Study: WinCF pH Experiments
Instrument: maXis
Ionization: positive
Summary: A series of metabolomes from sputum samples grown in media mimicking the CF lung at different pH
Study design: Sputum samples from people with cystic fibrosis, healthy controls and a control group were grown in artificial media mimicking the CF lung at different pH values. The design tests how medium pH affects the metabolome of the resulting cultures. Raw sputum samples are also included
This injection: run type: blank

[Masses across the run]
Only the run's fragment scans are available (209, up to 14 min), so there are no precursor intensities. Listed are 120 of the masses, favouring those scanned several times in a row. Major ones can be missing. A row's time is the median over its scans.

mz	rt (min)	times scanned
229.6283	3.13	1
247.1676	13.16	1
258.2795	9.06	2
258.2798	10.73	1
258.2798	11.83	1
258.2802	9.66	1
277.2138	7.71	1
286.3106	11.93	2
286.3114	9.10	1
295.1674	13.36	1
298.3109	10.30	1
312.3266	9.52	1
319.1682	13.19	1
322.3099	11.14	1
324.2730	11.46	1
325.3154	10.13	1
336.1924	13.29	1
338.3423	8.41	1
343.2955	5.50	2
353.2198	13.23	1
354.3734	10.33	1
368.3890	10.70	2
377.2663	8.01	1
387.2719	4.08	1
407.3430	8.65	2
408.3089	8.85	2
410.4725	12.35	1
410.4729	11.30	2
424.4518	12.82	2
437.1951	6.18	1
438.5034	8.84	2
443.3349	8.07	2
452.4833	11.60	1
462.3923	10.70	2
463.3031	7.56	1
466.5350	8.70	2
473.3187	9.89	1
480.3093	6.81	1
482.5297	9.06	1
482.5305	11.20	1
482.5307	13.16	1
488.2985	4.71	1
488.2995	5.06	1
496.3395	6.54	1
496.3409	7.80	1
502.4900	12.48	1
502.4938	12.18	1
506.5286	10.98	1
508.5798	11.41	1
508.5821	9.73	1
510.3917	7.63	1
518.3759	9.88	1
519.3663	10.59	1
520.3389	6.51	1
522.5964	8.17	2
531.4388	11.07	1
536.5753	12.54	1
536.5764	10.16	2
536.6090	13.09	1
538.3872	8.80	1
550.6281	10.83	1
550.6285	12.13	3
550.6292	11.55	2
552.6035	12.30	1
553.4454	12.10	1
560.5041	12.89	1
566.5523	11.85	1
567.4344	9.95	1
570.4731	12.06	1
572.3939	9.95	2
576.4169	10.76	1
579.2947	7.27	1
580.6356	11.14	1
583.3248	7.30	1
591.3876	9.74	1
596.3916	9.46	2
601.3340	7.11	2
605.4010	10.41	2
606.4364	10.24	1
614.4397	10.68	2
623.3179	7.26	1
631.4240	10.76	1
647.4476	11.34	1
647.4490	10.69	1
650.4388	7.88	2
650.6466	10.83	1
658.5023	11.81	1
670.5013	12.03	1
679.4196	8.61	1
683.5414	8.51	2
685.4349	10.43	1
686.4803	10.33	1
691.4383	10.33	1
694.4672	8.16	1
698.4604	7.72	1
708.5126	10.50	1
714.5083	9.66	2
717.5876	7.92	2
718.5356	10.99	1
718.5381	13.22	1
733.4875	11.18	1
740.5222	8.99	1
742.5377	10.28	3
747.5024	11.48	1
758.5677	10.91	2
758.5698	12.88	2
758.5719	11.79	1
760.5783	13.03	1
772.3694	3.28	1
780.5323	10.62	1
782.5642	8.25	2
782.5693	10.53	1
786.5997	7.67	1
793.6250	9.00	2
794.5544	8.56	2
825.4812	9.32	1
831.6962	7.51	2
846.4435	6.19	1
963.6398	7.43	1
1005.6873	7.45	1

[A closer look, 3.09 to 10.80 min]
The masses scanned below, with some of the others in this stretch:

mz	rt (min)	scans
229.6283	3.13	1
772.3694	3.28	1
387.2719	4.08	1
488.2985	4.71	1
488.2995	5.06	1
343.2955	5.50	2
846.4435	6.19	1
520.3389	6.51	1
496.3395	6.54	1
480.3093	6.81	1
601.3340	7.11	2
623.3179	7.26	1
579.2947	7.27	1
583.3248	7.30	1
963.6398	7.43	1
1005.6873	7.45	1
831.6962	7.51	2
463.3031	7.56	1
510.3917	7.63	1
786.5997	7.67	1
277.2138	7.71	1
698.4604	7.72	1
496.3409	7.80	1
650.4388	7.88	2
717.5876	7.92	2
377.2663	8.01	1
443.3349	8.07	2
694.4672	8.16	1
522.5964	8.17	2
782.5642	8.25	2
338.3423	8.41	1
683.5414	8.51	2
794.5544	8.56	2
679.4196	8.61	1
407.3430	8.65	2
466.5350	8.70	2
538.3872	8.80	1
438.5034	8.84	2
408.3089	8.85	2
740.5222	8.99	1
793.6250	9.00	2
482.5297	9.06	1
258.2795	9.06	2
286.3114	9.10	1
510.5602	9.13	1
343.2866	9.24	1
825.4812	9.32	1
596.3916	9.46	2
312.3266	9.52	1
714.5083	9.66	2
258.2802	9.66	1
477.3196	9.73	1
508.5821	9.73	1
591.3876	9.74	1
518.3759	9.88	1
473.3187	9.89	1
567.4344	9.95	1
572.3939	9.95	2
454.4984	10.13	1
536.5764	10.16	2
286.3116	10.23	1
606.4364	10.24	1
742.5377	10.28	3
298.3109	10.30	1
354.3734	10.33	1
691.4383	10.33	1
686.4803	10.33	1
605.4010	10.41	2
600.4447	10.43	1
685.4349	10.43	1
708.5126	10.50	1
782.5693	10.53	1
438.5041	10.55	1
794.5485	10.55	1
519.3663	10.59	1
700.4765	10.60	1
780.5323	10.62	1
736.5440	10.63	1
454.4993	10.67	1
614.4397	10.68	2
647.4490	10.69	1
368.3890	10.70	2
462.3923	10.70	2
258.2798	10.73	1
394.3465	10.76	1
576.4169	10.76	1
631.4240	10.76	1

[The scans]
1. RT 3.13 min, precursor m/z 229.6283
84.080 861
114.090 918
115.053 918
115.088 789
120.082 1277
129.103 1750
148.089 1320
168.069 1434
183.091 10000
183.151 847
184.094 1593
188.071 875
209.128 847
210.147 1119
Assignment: Not annotated.

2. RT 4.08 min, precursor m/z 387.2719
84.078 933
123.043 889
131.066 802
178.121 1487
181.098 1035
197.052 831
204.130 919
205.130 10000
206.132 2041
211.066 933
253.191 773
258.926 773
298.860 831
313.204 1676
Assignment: Ion formula probably C20H36N4NaO2+. A better scan would help confirm this. (p = 0.75).
Peak formulas, by exact mass: 123.043: C7H7O2+; 178.121: C9H17NNaO+; 205.130: C10H18N2NaO+

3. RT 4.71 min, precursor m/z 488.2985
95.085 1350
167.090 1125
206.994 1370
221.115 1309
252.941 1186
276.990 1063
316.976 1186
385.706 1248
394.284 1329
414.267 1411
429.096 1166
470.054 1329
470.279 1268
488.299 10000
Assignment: Ion formula probably C26H43NNaO6+. A better scan would help confirm this.

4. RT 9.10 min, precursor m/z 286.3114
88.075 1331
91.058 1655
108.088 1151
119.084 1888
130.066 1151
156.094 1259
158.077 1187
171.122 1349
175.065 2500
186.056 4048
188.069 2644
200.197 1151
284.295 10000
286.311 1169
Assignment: Fragments with one fitting formula: 88.075 C4H10NO+.

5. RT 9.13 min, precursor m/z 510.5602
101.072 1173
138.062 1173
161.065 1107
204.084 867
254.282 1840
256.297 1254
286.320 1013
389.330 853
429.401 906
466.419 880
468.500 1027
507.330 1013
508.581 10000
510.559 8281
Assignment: Ion formula probably C34H72NO+. A better scan would help confirm this. Some main peaks are unassigned, so the spectrum may be mixed.

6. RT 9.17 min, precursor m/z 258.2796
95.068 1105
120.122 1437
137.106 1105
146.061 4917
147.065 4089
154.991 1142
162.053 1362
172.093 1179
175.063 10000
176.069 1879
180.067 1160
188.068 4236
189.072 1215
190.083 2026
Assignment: Ion formula probably C16H36NO+. Some main peaks are unassigned, so the spectrum may be mixed.

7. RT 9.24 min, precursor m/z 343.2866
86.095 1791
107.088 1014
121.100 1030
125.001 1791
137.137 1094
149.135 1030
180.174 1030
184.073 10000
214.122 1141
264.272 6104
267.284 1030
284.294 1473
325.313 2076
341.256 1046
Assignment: Fragments with one fitting formula: 86.095 C5H12N+.

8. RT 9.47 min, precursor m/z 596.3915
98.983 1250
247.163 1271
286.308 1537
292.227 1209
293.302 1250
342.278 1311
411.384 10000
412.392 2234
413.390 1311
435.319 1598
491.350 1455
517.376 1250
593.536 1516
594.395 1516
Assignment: Ion formula probably C29H59NO9P+.

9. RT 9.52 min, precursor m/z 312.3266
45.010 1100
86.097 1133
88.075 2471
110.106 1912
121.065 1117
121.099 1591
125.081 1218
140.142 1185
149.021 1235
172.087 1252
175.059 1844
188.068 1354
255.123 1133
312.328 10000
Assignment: Ion formula probably C20H42NO+. A better scan would help confirm this. Some main peaks are unassigned, so the spectrum may be mixed.

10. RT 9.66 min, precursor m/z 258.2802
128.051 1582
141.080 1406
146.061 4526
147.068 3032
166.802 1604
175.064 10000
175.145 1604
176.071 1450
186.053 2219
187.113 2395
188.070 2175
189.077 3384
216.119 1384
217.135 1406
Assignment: No confident match or formula.

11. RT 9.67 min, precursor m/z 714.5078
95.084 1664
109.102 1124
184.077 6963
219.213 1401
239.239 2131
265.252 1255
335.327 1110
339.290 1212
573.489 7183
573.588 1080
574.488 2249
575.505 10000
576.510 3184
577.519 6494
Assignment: Ion formula probably C39H73NO8P+. (p = 0.81).
Peak formulas, by exact mass: 184.077: C12H10NO+; 265.252: C18H33O+; 339.290: C21H39O3+; 573.489: C37H65O4+; 575.505: C37H67O4+; 577.519: C37H69O4+

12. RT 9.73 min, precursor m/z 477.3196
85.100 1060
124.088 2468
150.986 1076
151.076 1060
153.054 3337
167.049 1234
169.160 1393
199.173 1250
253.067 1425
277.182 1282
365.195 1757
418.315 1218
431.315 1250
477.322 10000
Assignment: Mass differences fit CH2O2 to 431.315. Fragments with one fitting formula: 151.076 C9H11O2+.

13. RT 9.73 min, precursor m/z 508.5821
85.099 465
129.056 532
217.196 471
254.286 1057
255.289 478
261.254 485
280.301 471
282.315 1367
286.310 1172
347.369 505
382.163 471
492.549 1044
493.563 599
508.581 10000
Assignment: Ion formula probably C35H74N+.

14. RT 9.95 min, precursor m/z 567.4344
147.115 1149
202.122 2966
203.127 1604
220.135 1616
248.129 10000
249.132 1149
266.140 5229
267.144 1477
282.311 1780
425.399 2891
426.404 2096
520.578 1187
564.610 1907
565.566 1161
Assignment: Not annotated.

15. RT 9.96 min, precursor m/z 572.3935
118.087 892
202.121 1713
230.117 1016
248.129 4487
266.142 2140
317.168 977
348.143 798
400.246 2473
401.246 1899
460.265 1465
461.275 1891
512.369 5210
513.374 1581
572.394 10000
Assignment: Ion formula probably C32H55NNaO6+. (p = 0.51).
Peak formulas, by exact mass: 118.087: C5H12NO2+; 230.117: C14H16NO2+; 248.129: C14H18NO3+; 348.143: C16H23NNaO6+; 400.246: C22H35NNaO4+; 460.265: C24H39NNaO6+; 461.275: C24H40NNaO6+•; 512.369: C30H51NNaO4+; 572.394: C32H55NNaO6+ (precursor)

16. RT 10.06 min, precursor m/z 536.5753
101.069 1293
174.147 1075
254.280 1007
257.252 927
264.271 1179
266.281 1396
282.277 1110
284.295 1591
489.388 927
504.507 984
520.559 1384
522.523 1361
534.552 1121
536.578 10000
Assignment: The ion is C36H74NO+. A better scan would help confirm this.

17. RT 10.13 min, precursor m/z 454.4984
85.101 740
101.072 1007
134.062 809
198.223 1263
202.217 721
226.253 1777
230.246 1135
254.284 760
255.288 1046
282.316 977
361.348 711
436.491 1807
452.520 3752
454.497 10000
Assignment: Ion formula probably C30H64NO+.

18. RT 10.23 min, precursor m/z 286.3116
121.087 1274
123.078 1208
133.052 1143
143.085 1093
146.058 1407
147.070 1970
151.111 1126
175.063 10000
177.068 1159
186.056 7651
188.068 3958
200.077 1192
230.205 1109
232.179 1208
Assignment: No confident match or formula.

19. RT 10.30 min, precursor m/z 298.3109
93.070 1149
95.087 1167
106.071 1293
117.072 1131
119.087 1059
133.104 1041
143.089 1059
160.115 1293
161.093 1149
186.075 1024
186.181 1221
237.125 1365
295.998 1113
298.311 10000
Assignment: Ion formula probably C19H40NO+. Some main peaks are unassigned, so the spectrum may be mixed.

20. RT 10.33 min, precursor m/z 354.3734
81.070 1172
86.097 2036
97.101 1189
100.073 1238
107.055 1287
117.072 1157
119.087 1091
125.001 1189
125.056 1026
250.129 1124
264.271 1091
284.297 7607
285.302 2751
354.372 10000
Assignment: Ion formula probably C23H48NO+.

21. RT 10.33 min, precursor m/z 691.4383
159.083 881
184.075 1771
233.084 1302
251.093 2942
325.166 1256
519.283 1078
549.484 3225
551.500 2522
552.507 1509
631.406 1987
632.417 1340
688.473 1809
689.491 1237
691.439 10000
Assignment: Unknown.

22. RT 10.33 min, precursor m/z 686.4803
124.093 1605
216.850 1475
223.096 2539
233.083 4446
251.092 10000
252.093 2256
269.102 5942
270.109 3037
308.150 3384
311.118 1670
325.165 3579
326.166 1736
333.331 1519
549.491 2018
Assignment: Unknown.

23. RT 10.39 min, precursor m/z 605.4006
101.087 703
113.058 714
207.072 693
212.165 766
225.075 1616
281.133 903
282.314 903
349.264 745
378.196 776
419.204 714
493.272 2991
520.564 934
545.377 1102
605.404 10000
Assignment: Ion formula probably C33H58NaO8+. This ion alone may not settle the call.

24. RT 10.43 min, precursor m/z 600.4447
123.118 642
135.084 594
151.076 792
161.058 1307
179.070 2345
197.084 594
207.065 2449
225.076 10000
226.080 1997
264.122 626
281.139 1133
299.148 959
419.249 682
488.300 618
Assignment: C33H62NO8+; most likely C33H58O8 as [M+NH4]+. No structure assigned. (p = 0.76).
Peak formulas, by exact mass: 151.076: C9H11O2+; 179.070: C10H11O3+; 207.065: C11H11O4+; 225.076: C11H13O5+; 264.122: C14H18NO4+; 281.139: C15H21O5+; 299.148: C15H23O6+

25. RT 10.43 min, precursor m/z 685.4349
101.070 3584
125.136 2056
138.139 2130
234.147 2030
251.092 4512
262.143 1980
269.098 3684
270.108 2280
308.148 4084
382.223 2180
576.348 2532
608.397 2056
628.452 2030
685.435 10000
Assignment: The ion is C42H63NaO4P+. This ion alone may not settle the call.

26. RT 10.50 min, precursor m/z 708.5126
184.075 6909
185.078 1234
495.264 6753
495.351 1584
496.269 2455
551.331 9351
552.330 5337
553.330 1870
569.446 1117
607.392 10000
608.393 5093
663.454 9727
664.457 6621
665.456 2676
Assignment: Mass differences fit C2H7N to 663.454.

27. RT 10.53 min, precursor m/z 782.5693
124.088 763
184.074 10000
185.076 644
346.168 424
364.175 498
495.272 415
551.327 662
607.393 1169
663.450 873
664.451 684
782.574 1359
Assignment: Likely the lipid PC 36:4 (C44H80NO8P, [M+H]+). (p = 0.74).
Peak formulas, by exact mass: 184.074: C5H15NO4P+; 782.574: C44H81NO8P+ (precursor)

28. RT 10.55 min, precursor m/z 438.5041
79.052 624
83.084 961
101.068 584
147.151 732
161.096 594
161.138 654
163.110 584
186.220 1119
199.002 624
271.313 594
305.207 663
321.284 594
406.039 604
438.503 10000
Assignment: Ion formula probably C30H64N+.

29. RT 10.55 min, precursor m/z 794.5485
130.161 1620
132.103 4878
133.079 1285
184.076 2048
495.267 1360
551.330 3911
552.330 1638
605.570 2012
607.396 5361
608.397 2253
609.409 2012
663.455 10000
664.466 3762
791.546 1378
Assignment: Fragments with one fitting formula: 132.103 C6H14NO2+.

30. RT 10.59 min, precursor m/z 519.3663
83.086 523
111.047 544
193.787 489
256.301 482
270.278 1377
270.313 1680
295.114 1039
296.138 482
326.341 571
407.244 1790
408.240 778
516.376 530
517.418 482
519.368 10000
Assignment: Fragments with one fitting formula: 83.086 C6H11+.

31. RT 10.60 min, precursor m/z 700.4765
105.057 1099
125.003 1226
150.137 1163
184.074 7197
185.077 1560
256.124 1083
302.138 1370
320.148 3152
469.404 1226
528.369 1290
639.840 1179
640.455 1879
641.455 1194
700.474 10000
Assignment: Mass differences fit C2H4O2 to 640.455.

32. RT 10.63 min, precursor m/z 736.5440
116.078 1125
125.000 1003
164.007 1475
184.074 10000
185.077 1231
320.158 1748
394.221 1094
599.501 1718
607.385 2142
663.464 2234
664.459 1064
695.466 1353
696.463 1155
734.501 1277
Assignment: Not annotated.

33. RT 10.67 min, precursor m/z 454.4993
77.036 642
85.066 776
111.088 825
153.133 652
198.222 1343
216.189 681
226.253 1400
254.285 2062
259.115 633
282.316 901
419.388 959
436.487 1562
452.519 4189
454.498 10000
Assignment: The ion is C30H64NO+. A better scan would help confirm this.

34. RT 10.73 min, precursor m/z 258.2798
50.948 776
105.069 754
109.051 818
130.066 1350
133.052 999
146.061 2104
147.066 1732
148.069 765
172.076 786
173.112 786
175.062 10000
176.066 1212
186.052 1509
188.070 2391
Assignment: Unknown.

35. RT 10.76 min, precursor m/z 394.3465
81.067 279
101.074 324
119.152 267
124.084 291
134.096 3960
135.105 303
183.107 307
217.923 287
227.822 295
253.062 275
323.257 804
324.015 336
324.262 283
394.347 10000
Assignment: [M+H]+ of C28H43N; a weak lead is DODPA, CC(C)(C)CC(C)(C)c1ccc(Nc2ccc(C(C)(C)CC(C)(C)C)cc2)cc1 or something close to it. (p = 0.70).
Structure candidates for C28H43N [M+H]+, most likely first: DODPA, CC(C)(C)CC(C)(C)c1ccc(Nc2ccc(C(C)(C)CC(C)(C)C)cc2)cc1 43%; CCC(C)CC(C)(C)c1ccc(Nc2ccc(C(C)(C)CC(C)(C)C)cc2)cc1 6%; other 51%
Peak formulas, by exact mass: 134.096: C9H12N+; 394.347: C28H44N+ (precursor)

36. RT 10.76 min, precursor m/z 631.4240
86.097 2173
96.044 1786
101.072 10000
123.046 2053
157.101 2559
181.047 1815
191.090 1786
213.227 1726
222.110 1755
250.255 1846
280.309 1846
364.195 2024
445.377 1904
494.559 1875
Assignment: Fragments with one fitting formula: 157.101 C12H13+, 86.097 C5H12N+. Possible markers: 86.097 (leucine or isoleucine immonium).

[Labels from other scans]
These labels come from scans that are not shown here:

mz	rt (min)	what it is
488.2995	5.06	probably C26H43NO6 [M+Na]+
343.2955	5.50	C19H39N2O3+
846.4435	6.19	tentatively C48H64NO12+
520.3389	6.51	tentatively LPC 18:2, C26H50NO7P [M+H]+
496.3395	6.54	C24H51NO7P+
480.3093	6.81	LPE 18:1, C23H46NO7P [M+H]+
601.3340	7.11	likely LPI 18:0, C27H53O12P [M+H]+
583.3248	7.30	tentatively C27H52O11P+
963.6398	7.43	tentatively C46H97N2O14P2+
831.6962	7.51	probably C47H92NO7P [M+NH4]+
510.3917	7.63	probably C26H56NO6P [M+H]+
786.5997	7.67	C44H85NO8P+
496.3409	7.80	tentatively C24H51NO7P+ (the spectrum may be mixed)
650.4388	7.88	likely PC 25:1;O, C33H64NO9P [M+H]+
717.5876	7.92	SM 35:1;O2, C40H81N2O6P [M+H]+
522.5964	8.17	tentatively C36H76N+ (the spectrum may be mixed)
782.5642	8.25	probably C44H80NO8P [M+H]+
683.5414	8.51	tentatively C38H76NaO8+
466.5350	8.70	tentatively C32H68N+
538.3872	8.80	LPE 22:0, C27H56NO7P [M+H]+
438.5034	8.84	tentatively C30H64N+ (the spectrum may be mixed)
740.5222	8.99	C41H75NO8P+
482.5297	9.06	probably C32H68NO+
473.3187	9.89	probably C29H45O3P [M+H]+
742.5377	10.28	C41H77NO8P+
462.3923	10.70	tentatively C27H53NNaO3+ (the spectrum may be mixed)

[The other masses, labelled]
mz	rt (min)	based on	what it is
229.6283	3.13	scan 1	unlabelled
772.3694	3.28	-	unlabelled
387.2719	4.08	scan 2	tentatively C20H36N4NaO2+
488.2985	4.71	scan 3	tentatively C26H43NNaO6+
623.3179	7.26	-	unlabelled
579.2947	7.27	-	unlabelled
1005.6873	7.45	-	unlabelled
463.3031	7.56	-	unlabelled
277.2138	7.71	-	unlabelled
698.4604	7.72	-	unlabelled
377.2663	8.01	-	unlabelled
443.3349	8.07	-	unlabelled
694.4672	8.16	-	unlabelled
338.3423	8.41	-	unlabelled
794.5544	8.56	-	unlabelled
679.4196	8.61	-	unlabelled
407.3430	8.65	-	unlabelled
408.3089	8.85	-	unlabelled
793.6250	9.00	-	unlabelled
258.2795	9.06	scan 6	tentatively C16H36NO+ (the spectrum may be mixed)
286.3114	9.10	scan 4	unlabelled
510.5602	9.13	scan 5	tentatively C34H72NO+ (the spectrum may be mixed)
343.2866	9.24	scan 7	unlabelled
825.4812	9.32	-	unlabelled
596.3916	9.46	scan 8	tentatively C29H59NO9P+
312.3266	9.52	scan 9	tentatively C20H42NO+ (the spectrum may be mixed)
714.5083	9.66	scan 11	tentatively C39H73NO8P+
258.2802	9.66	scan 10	unlabelled
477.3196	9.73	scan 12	unlabelled
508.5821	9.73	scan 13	tentatively C35H74N+
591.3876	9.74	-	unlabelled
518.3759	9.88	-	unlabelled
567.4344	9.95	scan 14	unlabelled
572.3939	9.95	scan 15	tentatively C32H55NNaO6+
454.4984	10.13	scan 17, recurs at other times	tentatively C30H64NO+ (perhaps background, or a peak's tail)
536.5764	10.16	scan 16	probably C36H74NO+
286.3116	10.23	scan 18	unlabelled
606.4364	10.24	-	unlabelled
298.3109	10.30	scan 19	tentatively C19H40NO+ (the spectrum may be mixed)
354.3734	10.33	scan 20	tentatively C23H48NO+
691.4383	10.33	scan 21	unlabelled
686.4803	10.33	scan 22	unlabelled
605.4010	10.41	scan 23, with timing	probably [M+Na]+ of the molecule that gives 600.4447 (C33H58O8)
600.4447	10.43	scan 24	probably C33H58O8 [M+NH4]+
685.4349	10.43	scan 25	probably C42H63NaO4P+
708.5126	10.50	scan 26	unlabelled
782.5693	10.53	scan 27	likely PC 36:4, C44H80NO8P [M+H]+
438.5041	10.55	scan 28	tentatively C30H64N+
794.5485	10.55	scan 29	unlabelled
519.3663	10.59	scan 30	unlabelled
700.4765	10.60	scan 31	unlabelled
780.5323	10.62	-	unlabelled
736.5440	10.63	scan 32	unlabelled
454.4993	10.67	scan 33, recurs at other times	probably C30H64NO+ (perhaps background, or a peak's tail)
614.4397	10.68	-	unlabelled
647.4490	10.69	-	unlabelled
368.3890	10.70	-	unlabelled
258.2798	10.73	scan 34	unlabelled
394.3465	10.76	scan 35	tentatively DODPA or an isomer, C28H43N [M+H]+, usually a lab contaminant
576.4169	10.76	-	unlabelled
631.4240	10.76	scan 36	unlabelled

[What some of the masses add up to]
- At 10.43 min, 2 masses probably come from one molecule, C33H58O8: 600.4447 [M+NH4]+ and 605.4010 [M+Na]+.